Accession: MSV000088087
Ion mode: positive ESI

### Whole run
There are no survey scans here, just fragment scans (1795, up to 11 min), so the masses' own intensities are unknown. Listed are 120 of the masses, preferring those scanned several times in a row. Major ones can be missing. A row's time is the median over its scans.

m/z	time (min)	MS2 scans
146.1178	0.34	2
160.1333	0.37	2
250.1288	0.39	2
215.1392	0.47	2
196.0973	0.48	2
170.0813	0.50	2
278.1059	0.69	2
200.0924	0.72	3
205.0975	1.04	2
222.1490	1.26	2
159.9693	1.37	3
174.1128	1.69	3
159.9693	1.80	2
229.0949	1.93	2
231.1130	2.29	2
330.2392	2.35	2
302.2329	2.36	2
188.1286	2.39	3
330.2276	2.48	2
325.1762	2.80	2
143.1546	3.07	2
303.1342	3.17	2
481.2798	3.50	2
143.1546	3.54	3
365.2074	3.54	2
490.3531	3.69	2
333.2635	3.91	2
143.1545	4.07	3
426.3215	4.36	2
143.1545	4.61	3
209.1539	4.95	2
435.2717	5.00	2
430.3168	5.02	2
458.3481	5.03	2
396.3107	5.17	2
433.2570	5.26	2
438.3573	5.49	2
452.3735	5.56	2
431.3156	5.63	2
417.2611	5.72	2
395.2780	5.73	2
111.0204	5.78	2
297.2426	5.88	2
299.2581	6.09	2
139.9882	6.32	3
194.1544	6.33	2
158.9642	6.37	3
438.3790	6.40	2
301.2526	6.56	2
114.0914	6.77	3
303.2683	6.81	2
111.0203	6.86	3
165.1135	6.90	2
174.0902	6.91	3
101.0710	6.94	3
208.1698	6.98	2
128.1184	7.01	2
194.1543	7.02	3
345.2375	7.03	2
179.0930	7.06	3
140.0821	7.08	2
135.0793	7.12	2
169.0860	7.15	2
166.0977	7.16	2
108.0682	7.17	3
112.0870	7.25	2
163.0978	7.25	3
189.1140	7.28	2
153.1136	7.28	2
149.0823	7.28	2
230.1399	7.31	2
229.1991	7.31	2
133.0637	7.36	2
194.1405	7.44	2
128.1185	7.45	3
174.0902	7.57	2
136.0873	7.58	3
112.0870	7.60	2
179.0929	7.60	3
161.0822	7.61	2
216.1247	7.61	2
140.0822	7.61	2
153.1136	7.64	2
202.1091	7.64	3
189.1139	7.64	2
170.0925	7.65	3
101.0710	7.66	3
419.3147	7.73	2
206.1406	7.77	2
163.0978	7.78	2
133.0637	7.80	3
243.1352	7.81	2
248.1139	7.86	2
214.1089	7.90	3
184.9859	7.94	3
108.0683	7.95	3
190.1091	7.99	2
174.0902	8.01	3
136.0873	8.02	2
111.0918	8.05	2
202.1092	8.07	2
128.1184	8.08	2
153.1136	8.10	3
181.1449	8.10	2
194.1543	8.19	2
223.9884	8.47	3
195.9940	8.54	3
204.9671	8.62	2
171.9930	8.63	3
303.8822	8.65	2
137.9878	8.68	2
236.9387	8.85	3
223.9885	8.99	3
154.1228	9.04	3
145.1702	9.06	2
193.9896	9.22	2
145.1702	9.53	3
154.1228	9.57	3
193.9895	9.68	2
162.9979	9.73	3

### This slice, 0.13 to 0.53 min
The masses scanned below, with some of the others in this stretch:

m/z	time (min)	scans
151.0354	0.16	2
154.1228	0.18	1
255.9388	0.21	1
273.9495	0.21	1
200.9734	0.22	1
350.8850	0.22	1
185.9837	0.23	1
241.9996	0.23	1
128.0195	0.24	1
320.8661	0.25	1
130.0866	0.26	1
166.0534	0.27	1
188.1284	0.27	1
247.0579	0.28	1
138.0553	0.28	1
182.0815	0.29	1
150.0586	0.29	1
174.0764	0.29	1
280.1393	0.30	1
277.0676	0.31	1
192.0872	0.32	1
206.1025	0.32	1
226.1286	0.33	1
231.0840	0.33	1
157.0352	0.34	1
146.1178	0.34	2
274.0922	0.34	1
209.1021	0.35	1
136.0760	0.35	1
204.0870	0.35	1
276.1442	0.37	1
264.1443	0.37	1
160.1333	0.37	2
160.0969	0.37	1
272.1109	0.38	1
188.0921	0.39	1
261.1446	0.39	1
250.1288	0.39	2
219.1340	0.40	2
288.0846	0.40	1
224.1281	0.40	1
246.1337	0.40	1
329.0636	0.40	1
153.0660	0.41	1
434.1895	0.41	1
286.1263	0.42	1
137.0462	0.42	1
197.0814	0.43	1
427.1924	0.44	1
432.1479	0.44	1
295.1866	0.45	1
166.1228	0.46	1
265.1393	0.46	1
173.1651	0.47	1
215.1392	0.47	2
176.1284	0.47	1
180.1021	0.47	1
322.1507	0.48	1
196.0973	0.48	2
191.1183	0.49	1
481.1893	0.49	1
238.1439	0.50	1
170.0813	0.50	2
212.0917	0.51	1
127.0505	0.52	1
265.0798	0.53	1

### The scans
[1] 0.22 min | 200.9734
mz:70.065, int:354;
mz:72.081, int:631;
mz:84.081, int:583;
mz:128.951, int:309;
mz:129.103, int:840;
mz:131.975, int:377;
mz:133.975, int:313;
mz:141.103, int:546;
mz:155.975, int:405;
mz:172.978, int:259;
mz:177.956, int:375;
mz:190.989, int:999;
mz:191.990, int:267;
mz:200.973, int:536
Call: Reads as inorganic or metal-containing ion. A better scan would help confirm this. Confidence 0.67.

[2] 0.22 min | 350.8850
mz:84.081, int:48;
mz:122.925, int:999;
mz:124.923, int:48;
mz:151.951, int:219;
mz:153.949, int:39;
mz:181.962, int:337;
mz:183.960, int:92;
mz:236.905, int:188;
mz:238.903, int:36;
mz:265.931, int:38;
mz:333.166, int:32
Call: Reads as inorganic or metal-containing ion. Confidence 0.80.

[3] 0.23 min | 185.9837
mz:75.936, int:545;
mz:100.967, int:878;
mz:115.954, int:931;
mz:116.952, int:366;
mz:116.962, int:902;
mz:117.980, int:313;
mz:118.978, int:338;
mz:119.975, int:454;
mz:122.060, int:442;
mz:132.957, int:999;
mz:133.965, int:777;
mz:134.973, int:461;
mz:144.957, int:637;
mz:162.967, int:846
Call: Reads as inorganic or metal-containing ion. Confidence 0.80.

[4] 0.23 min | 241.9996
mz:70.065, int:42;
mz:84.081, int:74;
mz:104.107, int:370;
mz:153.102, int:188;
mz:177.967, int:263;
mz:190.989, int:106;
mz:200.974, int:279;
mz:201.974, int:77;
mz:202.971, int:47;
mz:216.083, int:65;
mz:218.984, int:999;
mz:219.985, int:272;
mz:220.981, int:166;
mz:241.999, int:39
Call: No confident formula. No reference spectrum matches.

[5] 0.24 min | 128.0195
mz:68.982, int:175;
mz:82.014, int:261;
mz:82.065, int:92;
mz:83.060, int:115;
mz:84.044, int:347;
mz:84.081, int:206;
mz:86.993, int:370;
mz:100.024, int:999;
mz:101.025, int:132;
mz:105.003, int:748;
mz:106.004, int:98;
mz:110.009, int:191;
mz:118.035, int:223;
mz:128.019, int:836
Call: Likely magnesium adduct ion: MgC3H6NO3+. Confidence 0.73.

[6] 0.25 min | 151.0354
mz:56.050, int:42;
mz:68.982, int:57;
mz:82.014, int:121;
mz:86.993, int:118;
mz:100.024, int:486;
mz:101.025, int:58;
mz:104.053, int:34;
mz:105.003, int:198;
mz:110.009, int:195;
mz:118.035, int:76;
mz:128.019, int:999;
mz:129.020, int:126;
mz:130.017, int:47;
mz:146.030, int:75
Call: Likely magnesium adduct ion: MgC5H7N2O2+. Confidence 0.79.

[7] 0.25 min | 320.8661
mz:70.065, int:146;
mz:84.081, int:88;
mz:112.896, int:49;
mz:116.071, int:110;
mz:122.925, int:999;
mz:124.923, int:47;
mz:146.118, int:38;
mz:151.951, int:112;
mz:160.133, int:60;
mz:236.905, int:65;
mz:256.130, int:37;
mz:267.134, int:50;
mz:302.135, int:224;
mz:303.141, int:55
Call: Reads as inorganic or metal-containing ion. A better scan would help confirm this. Confidence 0.78.

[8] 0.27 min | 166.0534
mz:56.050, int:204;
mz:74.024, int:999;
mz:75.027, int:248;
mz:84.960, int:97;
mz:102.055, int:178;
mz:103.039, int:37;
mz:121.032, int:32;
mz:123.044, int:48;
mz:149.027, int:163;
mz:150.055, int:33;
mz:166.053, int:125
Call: C5H11NO3S, seen as [M+H]+. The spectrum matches Methionine sulfoxide, CS(=O)CCC(N)C(=O)O (MSI level 2).
Peaks: 56.050 = C3H6N+ | 74.024 = C2H4NO2+ loss of C3H8OS | 102.055 = C4H8NO2+ (*CCC(N)C(=O)O) | 121.032 = C4H9O2S+ loss of CH3NO | 149.027 = C5H9O3S+ loss of NH3 | 166.053 = C5H12NO3S+ (precursor)

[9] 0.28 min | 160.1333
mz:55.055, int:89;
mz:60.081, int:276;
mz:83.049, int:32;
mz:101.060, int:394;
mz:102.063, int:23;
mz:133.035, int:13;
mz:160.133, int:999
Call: Composition C8H18NO2+; not identified further. Confidence 1.00.
Peaks: 55.055 = C4H7+ | 60.081 = C3H10N+ | 83.049 = C5H7O+ | 101.060 = C5H9O2+ loss of C3H9N | 160.133 = C8H18NO2+ (precursor)

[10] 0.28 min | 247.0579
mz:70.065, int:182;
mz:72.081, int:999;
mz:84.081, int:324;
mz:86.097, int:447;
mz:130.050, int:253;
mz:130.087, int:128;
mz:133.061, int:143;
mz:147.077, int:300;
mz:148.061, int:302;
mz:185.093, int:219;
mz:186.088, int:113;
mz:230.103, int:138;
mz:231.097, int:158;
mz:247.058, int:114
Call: By mass alone: 148.061 C5H10NO4+, 130.087 C6H12NO2+, 130.050 C5H8NO3+, 86.097 C5H12N+, 84.081 C5H10N+, 72.081 C4H10N+, 70.065 C4H8N+. Possible markers: 86.097 (leucine or isoleucine immonium), 84.081 (lysine or pipecolate immonium), 70.065 (proline immonium). No confident formula. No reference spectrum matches.

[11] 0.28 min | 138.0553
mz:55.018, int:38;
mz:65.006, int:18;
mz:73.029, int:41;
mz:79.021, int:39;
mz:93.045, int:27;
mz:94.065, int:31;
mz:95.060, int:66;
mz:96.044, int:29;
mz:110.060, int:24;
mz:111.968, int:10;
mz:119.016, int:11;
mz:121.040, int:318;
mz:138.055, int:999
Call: Tentative composition C7H8NO2+.

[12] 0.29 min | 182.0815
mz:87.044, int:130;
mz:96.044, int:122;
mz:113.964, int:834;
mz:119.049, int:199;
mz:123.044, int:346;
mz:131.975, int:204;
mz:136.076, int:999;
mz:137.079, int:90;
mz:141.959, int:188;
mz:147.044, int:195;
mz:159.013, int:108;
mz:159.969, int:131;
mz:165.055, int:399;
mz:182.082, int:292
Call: [M+H]+ of C9H11NO3; best candidate, uncertain: Tyrosine, NC(Cc1ccc(O)cc1)C(=O)O. Confidence 0.67.
Candidates for C9H11NO3 [M+H]+, with the chance of each: Tyrosine, NC(Cc1ccc(O)cc1)C(=O)O: 0.67 | something else: 0.33
Peaks: 87.044 = C4H7O2+ loss of C5H5NO | 96.044 = C5H6NO+ loss of C4H6O2 | 119.049 = C8H7O+ loss of CH5NO2 | 123.044 = C7H7O2+ loss of C2H5NO | 136.076 = C8H10NO+ loss of CH2O2 | 147.044 = C9H7O2+ loss of H2O + NH3 | 165.055 = C9H9O3+ loss of NH3 | 182.082 = C9H12NO3+ (precursor)

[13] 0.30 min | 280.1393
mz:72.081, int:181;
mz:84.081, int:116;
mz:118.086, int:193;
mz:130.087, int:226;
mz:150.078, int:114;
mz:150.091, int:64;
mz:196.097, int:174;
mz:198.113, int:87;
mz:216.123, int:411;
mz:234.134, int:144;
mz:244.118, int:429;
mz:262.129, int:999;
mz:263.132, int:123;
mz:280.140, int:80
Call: Likely formula C11H21NO7 ([M+H]+, ion C11H22NO7+). Confidence 0.99. Likely class: Carboxylic acids and derivatives.
Candidates for C11H21NO7 [M+H]+, with the chance of each: N-(1-Deoxy-1-fructosyl)valine, CC(C)C(NCC1(O)OC(CO)C(O)C1O)C(=O)O: 0.16 | CC(C)C(NCC(=O)C(O)C(O)C(O)CO)C(=O)O: 0.08 | N-(1-deoxy-fructopyranos-1-yl)-valine betaine, CC(C)C(NCC1(O)OCC(O)C(O)C1O)C(=O)O: 0.07 | something else: 0.69
Peaks: 72.081 = C4H10N+ | 84.081 = C5H10N+ | 118.086 = C5H12NO2+ | 130.087 = C6H12NO2+ | 150.091 = C9H12NO+ | 196.097 = C10H14NO3+ | 198.113 = C10H16NO3+ | 216.123 = C10H18NO4+ loss of CH2O2 + H2O | 234.134 = C10H20NO5+ loss of CH2O2 | 244.118 = C11H18NO5+ loss of 2 H2O | 262.129 = C11H20NO6+ loss of H2O | 280.140 = C11H22NO7+ (precursor)

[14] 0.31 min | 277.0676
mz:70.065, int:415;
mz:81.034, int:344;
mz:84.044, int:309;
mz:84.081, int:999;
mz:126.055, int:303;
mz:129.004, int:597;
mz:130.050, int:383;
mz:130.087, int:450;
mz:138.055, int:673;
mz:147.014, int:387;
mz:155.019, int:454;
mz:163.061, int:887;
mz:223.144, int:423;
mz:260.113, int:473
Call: By mass alone: 130.050 C5H8NO3+, 84.044 C4H6NO+, 81.034 C5H5O+, 70.065 C4H8N+. Possible markers: 84.044 (glutamate or glutamine fragment), 70.065 (proline immonium). Ranked ion formulas (unconfirmed): C10H17N2O3S2+ 0.27. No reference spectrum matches.

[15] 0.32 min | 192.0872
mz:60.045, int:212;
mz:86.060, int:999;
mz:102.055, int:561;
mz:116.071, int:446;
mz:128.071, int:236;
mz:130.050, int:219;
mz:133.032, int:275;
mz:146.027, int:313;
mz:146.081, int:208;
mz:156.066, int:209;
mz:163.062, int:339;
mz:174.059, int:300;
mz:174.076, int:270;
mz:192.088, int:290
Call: Tentative composition C7H14NO5+. Confidence 0.84.
Peaks: 60.045 = C2H6NO+ | 86.060 = C4H8NO+ | 102.055 = C4H8NO2+ loss of C3H6O3 | 116.071 = C5H10NO2+ loss of C2H4O3 | 128.071 = C6H10NO2+ loss of CH2O2 + H2O | 130.050 = C5H8NO3+ loss of C2H6O2 | 146.081 = C6H12NO3+ loss of CH2O2 | 156.066 = C7H10NO3+ loss of 2 H2O | 174.076 = C7H12NO4+ loss of H2O | 192.088 = C7H14NO5+ (precursor)

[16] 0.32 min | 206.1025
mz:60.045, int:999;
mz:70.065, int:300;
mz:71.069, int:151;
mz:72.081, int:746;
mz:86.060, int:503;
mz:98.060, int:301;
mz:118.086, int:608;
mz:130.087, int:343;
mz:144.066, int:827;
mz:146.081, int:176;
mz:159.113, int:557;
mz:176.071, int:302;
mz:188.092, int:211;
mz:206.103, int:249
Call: Likely formula C8H15NO5 ([M+H]+, ion C8H16NO5+). Confidence 0.86.
Candidates for C8H15NO5 [M+H]+, with the chance of each: 2-(Acetylamino)-2,6-Dideoxy-Alpha-Galactopyranose, CC(=O)NC1C(O)OC(C)C(O)C1O: 0.19 | CC(CO)NC(CCC(=O)O)C(=O)O: 0.08 | N-(3,4,5-trihydroxy-6-methyloxan-2-yl)acetamide, CC(=O)NC1OC(C)C(O)C(O)C1O: 0.03 | 4-acetamido-4,6-dideoxy-galactose, CC(=O)NC1C(C)OC(O)C(O)C1O: 0.03 | something else: 0.67
Peaks: 60.045 = C2H6NO+ | 70.065 = C4H8N+ | 72.081 = C4H10N+ | 86.060 = C4H8NO+ | 98.060 = C5H8NO+ | 118.086 = C5H12NO2+ loss of C3H4O3 | 130.087 = C6H12NO2+ loss of C2H4O3 | 144.066 = C6H10NO3+ loss of C2H6O2 | 146.081 = C6H12NO3+ loss of C2H4O2 | 188.092 = C8H14NO4+ loss of H2O | 206.103 = C8H16NO5+ (precursor)

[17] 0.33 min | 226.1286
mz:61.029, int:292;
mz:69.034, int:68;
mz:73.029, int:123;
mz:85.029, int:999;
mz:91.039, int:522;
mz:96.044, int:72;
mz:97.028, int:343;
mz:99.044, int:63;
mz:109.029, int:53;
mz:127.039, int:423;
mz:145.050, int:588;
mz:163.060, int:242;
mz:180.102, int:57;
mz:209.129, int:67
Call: [M+NH4]+ of C8H16O6; a weak lead is Eleutheroside C, CCOC1OC(CO)C(O)C(O)C1O or something close to it. Confidence 0.56. Likely class: Organooxygen compounds.
Peaks: 61.029 = C2H5O2+ | 69.034 = C4H5O+ | 73.029 = C3H5O2+ | 85.029 = C4H5O2+ | 91.039 = C3H7O3+ | 97.028 = C5H5O2+ | 99.044 = C5H7O2+ | 109.029 = C6H5O2+ | 127.039 = C6H7O3+ | 145.050 = C6H9O4+ | 163.060 = C6H11O5+

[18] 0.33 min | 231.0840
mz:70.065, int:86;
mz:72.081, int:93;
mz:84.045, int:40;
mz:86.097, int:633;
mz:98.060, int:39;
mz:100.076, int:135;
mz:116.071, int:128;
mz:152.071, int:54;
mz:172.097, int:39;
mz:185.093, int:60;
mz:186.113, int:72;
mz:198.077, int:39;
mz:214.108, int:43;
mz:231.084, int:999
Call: Elutes with scan 17, and the two masses fit one molecule, C8H16O6, as [M+NH4]+ there and [M+Na]+ here. From this scan alone: By mass alone: 152.071 C8H10NO2+, 100.076 C5H10NO+, 98.060 C5H8NO+, 84.045 C4H6NO+, 72.081 C4H10N+, 70.065 C4H8N+. No confident formula. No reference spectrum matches.

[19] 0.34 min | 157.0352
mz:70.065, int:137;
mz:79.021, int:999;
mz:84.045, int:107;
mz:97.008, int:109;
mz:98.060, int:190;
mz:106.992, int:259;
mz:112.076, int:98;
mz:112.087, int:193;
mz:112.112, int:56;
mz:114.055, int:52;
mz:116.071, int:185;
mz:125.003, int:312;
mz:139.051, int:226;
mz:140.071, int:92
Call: Possibly a dimer of the ion at 79.021. By mass alone: 84.045 C4H6NO+. No confident formula. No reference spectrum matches.

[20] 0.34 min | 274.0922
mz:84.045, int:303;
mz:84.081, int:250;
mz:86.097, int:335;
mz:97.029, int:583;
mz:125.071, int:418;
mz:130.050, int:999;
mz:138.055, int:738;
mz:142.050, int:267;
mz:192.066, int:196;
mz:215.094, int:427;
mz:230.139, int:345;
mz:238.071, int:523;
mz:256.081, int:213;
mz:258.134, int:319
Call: Tentative composition C11H16NO7+. Confidence 0.81.
Peaks: 84.045 = C4H6NO+ | 84.081 = C5H10N+ | 86.097 = C5H12N+ | 97.029 = C5H5O2+ | 130.050 = C5H8NO3+ | 138.055 = C7H8NO2+ | 142.050 = C6H8NO3+ | 192.066 = C10H10NO3+ | 238.071 = C11H12NO5+ loss of 2 H2O | 256.081 = C11H14NO6+ loss of H2O

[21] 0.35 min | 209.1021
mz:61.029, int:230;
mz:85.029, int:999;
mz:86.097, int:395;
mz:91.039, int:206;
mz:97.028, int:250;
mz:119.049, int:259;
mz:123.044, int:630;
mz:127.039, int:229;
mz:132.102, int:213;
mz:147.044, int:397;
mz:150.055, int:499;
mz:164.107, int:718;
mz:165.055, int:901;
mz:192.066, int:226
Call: By mass alone: 132.102 C6H14NO2+, 91.039 C3H7O3+, 86.097 C5H12N+, 61.029 C2H5O2+. Possible markers: 86.097 (leucine or isoleucine immonium). No confident formula. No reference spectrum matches.

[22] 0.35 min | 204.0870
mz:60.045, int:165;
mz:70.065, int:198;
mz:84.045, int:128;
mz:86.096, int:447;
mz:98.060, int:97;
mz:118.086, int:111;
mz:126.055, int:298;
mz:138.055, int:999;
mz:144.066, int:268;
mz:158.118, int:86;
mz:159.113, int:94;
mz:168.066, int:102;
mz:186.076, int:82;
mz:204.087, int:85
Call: [M+H-H2O]+ of C8H15NO6; probably N-acetylglucosamine, CC(=O)NC1C(O)OC(CO)C(O)C1O or a near isomer. Confidence 0.73. Likely class: Organooxygen compounds.
Candidates for C8H15NO6 [M+H-H2O]+, with the chance of each: N-acetylglucosamine, CC(=O)NC1C(O)OC(CO)C(O)C1O: 0.42 | N-Acetyl-D-Mannosamine, CC(=O)NC(C=O)C(O)C(O)C(O)CO: 0.05 | CC(=O)NC1C(O)C(O)OC(CO)C1O: 0.04 | something else: 0.49
Peaks: 60.045 = C2H6NO+ | 70.065 = C4H8N+ | 84.045 = C4H6NO+ | 86.096 = C5H12N+ | 98.060 = C5H8NO+ | 118.086 = C5H12NO2+ loss of C3H2O3 | 126.055 = C6H8NO2+ loss of C2H6O3 | 138.055 = C7H8NO2+ | 144.066 = C6H10NO3+ loss of C2H4O2 | 168.066 = C8H10NO3+ loss of 2 H2O | 186.076 = C8H12NO4+ loss of H2O | 204.087 = C8H14NO5+ (precursor)

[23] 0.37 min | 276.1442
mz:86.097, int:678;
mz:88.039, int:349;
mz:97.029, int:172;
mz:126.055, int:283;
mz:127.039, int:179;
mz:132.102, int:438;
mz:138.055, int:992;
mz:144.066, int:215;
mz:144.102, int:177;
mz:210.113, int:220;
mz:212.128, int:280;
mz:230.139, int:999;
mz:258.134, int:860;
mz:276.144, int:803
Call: Composition C12H22NO6+; not identified further. Confidence 1.00.
Peaks: 86.097 = C5H12N+ | 88.039 = C3H6NO2+ | 97.029 = C5H5O2+ | 126.055 = C6H8NO2+ | 127.039 = C6H7O3+ | 132.102 = C6H14NO2+ | 138.055 = C7H8NO2+ | 144.066 = C6H10NO3+ | 144.102 = C7H14NO2+ | 210.113 = C11H16NO3+ | 212.128 = C11H18NO3+ loss of CH2O2 + H2O | 230.139 = C11H20NO4+ loss of CH2O2 | 258.134 = C12H20NO5+ loss of H2O | 276.144 = C12H22NO6+ (precursor)

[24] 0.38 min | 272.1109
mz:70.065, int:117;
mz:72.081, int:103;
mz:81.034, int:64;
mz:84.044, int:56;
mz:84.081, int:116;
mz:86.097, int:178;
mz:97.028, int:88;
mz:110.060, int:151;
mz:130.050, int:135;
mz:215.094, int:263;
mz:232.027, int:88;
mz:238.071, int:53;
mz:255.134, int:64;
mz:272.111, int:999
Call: Tentative composition C10H19NNaO6+. This ion alone may not settle the call. Confidence 0.89.
Peaks: 70.065 = C4H8N+ | 72.081 = C4H10N+ | 81.034 = C5H5O+ | 84.044 = C4H6NO+ | 84.081 = C5H10N+ | 86.097 = C5H12N+ | 97.028 = C5H5O2+ | 110.060 = C6H8NO+ | 130.050 = C5H8NO3+ | 272.111 = C10H19NNaO6+ (precursor)

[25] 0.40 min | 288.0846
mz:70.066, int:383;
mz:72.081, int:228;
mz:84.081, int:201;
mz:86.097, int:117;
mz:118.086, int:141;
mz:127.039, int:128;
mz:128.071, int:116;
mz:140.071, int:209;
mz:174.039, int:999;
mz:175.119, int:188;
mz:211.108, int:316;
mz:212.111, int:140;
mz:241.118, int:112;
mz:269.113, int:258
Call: By mass alone: 140.071 C7H10NO2+, 128.071 C6H10NO2+, 127.039 C6H7O3+, 118.086 C5H12NO2+, 86.097 C5H12N+, 84.081 C5H10N+, 72.081 C4H10N+, 70.066 C4H8N+. Possible markers: 84.081 (lysine or pipecolate immonium), 70.066 (proline immonium). No confident formula. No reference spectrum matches.

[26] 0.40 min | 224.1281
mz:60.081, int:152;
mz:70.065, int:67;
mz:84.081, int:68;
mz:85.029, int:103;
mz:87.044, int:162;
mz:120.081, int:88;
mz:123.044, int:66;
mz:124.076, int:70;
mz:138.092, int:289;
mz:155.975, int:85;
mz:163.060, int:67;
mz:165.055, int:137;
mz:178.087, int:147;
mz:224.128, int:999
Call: Precursor loses C2H6O to 178.087, C3H9N to 165.055. Ranked ion formulas (unconfirmed): C12H18NO3+ 0.60. If right, neutral C12H17NO3, [M+H]+. Under C12H18NO3+: assigned product ions: 178.087 C10H12NO2+, 165.055 C9H9O3+, 138.092 C8H12NO+, 124.076 C7H10NO+, 123.044 C7H7O2+, 120.081 C8H10N+, 87.044 C4H7O2+, 85.029 C4H5O2+, 84.081 C5H10N+, 70.065 C4H8N+, 60.081 C3H10N+. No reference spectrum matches.

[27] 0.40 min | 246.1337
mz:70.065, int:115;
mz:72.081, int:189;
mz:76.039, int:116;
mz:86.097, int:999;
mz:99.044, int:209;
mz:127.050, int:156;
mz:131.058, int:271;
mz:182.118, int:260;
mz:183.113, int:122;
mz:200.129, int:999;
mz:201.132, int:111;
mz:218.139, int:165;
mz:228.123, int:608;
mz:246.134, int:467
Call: Composition C11H20NO5+; not identified further. Confidence 1.00.
Peaks: 70.065 = C4H8N+ | 72.081 = C4H10N+ | 76.039 = C2H6NO2+ | 86.097 = C5H12N+ | 99.044 = C5H7O2+ | 182.118 = C10H16NO2+ loss of CH2O2 + H2O | 200.129 = C10H18NO3+ loss of CH2O2 | 218.139 = C10H20NO4+ loss of CO | 228.123 = C11H18NO4+ loss of H2O | 246.134 = C11H20NO5+ (precursor)

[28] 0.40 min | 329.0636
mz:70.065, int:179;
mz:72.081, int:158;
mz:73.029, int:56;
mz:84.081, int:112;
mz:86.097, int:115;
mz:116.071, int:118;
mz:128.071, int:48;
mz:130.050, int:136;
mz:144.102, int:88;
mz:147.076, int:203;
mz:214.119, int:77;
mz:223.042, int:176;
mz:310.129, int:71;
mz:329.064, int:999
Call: By mass alone: 147.076 C5H11N2O3+, 144.102 C7H14NO2+, 130.050 C5H8NO3+, 128.071 C6H10NO2+, 116.071 C5H10NO2+, 86.097 C5H12N+, 84.081 C5H10N+, 73.029 C3H5O2+, 72.081 C4H10N+, 70.065 C4H8N+. Possible markers: 86.097 (leucine or isoleucine immonium), 84.081 (lysine or pipecolate immonium), 70.065 (proline immonium). No confident formula. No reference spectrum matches.

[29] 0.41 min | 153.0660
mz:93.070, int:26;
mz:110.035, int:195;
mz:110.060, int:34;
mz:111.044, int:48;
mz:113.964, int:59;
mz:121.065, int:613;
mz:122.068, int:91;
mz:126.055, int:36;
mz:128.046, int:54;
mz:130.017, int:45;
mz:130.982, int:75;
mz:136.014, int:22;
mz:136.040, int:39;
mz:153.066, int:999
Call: Composition C7H9N2O2+; not identified further.

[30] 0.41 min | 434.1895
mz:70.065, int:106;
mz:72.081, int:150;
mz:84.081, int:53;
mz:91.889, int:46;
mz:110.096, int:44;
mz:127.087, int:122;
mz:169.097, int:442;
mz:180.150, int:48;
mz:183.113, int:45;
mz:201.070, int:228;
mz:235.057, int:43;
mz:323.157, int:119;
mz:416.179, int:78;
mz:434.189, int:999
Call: Tentative composition C17H32N5O4S2+. Confidence 0.64.
Peaks: 70.065 = C4H8N+ | 72.081 = C4H10N+ | 84.081 = C5H10N+ | 110.096 = C7H12N+ | 127.087 = C6H11N2O+ | 169.097 = C8H13N2O2+ | 180.150 = C10H18N3+ | 183.113 = C9H15N2O2+ | 323.157 = C12H27N4O2S2+ | 416.179 = C17H30N5O3S2+ loss of H2O | 434.189 = C17H32N5O4S2+ (precursor)

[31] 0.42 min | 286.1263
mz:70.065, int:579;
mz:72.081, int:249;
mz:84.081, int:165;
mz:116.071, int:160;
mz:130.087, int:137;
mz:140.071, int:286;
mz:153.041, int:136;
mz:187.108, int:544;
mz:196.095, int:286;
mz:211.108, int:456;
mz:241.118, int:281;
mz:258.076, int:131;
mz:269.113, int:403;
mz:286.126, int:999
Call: Composition C11H21NNaO6+; not identified further. This ion alone may not settle the call. Confidence 0.93.
Peaks: 70.065 = C4H8N+ | 72.081 = C4H10N+ | 84.081 = C5H10N+ | 116.071 = C5H10NO2+ | 130.087 = C6H12NO2+ | 140.071 = C7H10NO2+ | 196.095 = C8H15NNaO3+ loss of C3H6O3 | 286.126 = C11H21NNaO6+ (precursor)

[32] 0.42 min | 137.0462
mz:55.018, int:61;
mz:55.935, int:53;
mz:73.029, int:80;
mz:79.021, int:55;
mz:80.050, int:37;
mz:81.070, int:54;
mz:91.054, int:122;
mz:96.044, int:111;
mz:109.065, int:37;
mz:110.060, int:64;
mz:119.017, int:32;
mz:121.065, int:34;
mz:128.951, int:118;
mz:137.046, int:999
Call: Likely formula C5H4N4O ([M+H]+, ion C5H5N4O+).

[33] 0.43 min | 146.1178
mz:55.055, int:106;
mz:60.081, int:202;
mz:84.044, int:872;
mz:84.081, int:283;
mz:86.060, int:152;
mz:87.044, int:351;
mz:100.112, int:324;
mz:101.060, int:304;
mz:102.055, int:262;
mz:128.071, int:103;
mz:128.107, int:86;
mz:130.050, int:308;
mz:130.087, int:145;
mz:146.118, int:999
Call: Composition C7H16NO2+; not identified further. Confidence 1.00.
Peaks: 55.055 = C4H7+ loss of C3H9NO2 | 60.081 = C3H10N+ loss of C4H6O2 | 84.044 = C4H6NO+ | 84.081 = C5H10N+ loss of C2H6O2 | 86.060 = C4H8NO+ loss of C3H8O | 87.044 = C4H7O2+ loss of C3H9N | 100.112 = C6H14N+ loss of CH2O2 | 101.060 = C5H9O2+ loss of C2H7N | 102.055 = C4H8NO2+ loss of C3H8 | 128.107 = C7H14NO+ loss of H2O | 130.087 = C6H12NO2+ loss of CH4 | 146.118 = C7H16NO2+ (precursor)

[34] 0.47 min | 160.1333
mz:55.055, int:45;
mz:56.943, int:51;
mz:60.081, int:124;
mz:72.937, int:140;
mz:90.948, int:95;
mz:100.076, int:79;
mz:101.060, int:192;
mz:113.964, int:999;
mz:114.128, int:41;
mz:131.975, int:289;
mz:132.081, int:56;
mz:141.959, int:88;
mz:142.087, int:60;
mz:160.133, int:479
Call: Composition C8H18NO2+; not identified further.

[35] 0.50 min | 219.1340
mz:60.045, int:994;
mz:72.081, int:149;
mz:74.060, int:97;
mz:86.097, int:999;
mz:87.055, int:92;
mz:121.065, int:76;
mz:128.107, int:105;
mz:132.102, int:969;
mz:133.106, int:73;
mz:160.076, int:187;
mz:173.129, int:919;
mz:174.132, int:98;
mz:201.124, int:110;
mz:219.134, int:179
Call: Likely formula C9H18N2O4 ([M+H]+, ion C9H19N2O4+). Confidence 0.98.
Candidates for C9H18N2O4 [M+H]+, with the chance of each: Ser-Ile, CCC(C)C(NC(=O)C(N)CO)C(=O)O: 0.06 | Serylleucine, CC(C)CC(NC(=O)C(N)CO)C(=O)O: 0.05 | something else: 0.89
Peaks: 60.045 = C2H6NO+ | 72.081 = C4H10N+ | 74.060 = C3H8NO+ | 86.097 = C5H12N+ | 87.055 = C3H7N2O+ | 121.065 = C8H9O+ | 128.107 = C7H14NO+ loss of C2H5NO3 | 132.102 = C6H14NO2+ loss of C3H5NO2 | 173.129 = C8H17N2O2+ loss of CH2O2 | 201.124 = C9H17N2O3+ loss of H2O | 219.134 = C9H19N2O4+ (precursor)

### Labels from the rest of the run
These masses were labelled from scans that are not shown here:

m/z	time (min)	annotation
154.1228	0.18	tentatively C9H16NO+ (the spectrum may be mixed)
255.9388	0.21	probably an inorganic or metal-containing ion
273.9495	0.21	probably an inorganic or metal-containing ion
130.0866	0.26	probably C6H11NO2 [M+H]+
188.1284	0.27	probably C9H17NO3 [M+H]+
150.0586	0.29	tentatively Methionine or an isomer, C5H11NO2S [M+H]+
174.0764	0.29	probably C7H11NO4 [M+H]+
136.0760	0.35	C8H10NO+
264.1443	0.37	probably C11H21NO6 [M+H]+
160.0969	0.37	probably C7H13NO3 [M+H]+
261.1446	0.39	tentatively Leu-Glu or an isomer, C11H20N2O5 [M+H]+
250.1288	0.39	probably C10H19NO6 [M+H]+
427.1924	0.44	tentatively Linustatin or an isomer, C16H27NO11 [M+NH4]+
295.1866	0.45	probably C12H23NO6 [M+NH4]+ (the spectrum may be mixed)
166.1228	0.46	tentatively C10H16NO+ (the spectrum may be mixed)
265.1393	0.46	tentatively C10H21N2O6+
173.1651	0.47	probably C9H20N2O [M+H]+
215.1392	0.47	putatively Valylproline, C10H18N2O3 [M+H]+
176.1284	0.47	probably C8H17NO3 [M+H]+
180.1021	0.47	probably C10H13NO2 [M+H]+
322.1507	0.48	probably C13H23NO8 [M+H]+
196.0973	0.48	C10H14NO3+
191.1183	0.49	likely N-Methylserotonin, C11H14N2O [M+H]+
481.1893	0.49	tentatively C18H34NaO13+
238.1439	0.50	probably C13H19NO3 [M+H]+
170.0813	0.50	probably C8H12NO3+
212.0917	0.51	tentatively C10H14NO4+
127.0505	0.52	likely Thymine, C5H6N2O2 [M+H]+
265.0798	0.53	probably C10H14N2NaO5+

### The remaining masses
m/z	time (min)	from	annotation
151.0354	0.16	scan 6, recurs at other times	probably a magnesium adduct ion (perhaps background, or a peak's tail)
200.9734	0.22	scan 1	probably an inorganic or metal-containing ion
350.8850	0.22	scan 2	probably an inorganic or metal-containing ion
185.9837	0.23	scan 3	probably an inorganic or metal-containing ion
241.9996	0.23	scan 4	unlabelled
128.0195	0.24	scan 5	probably a magnesium adduct ion
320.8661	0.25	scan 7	probably an inorganic or metal-containing ion
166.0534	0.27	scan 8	putatively Methionine sulfoxide, C5H11NO3S [M+H]+
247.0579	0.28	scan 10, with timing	probably [M+K]+ of the molecule that gives 226.1286 (tentatively Eleutheroside C or an isomer)
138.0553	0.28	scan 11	tentatively C7H8NO2+
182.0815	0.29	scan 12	tentatively Tyrosine, C9H11NO3 [M+H]+
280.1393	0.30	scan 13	probably C11H21NO7 [M+H]+
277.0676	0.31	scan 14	unlabelled
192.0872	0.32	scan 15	tentatively C7H14NO5+
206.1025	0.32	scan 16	probably C8H15NO5 [M+H]+
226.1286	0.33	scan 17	tentatively Eleutheroside C or an isomer, C8H16O6 [M+NH4]+
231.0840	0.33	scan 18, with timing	probably [M+Na]+ of the molecule that gives 226.1286 (tentatively Eleutheroside C or an isomer)
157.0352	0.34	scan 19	unlabelled
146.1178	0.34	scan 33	C7H16NO2+
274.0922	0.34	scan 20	tentatively C11H16NO7+
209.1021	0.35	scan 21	unlabelled
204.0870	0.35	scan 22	likely N-acetylglucosamine or an isomer, C8H15NO6 [M+H-H2O]+
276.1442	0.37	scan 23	C12H22NO6+
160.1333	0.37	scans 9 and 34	C8H18NO2+
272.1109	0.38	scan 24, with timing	probably [M+Na]+ of the molecule that gives 250.1288 (C10H19NO6)
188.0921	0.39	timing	probably [M+H-H2O]+ of the molecule that gives 206.1025 (C8H15NO5)
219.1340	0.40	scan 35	probably C9H18N2O4 [M+H]+
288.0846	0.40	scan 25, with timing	probably [M+K]+ of the molecule that gives 250.1288 (C10H19NO6)
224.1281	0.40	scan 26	unlabelled
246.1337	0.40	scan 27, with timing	probably [M+H-H2O]+ of the molecule that gives 264.1443 (C11H21NO6)
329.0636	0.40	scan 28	unlabelled
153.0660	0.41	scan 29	probably C7H9N2O2+
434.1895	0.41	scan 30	tentatively C17H32N5O4S2+
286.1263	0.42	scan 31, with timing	probably [M+Na]+ of the molecule that gives 264.1443 (C11H21NO6)
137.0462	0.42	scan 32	probably C5H4N4O [M+H]+
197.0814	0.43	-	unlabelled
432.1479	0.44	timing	probably [M+Na]+ of the molecule that gives 427.1924 (tentatively Linustatin or an isomer)

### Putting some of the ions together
- At 0.32 min, 2 masses probably come from one molecule, C8H15NO5: 206.1025 [M+H]+ and 188.0921 [M+H-H2O]+.
- At 0.33 min, 3 masses probably come from one molecule, tentatively Eleutheroside C or an isomer (C8H16O6): 226.1286 [M+NH4]+, 231.0840 [M+Na]+ and 247.0579 [M+K]+.
- At 0.37 min, 3 masses probably come from one molecule, C11H21NO6: 264.1443 [M+H]+, 286.1263 [M+Na]+ and 246.1337 [M+H-H2O]+.
- At 0.39 min, 3 masses probably come from one molecule, C10H19NO6: 250.1288 [M+H]+, 272.1109 [M+Na]+ and 288.0846 [M+K]+.
- At 0.44 min, 2 masses probably come from one molecule, tentatively Linustatin or an isomer (C16H27NO11): 427.1924 [M+NH4]+ and 432.1479 [M+Na]+.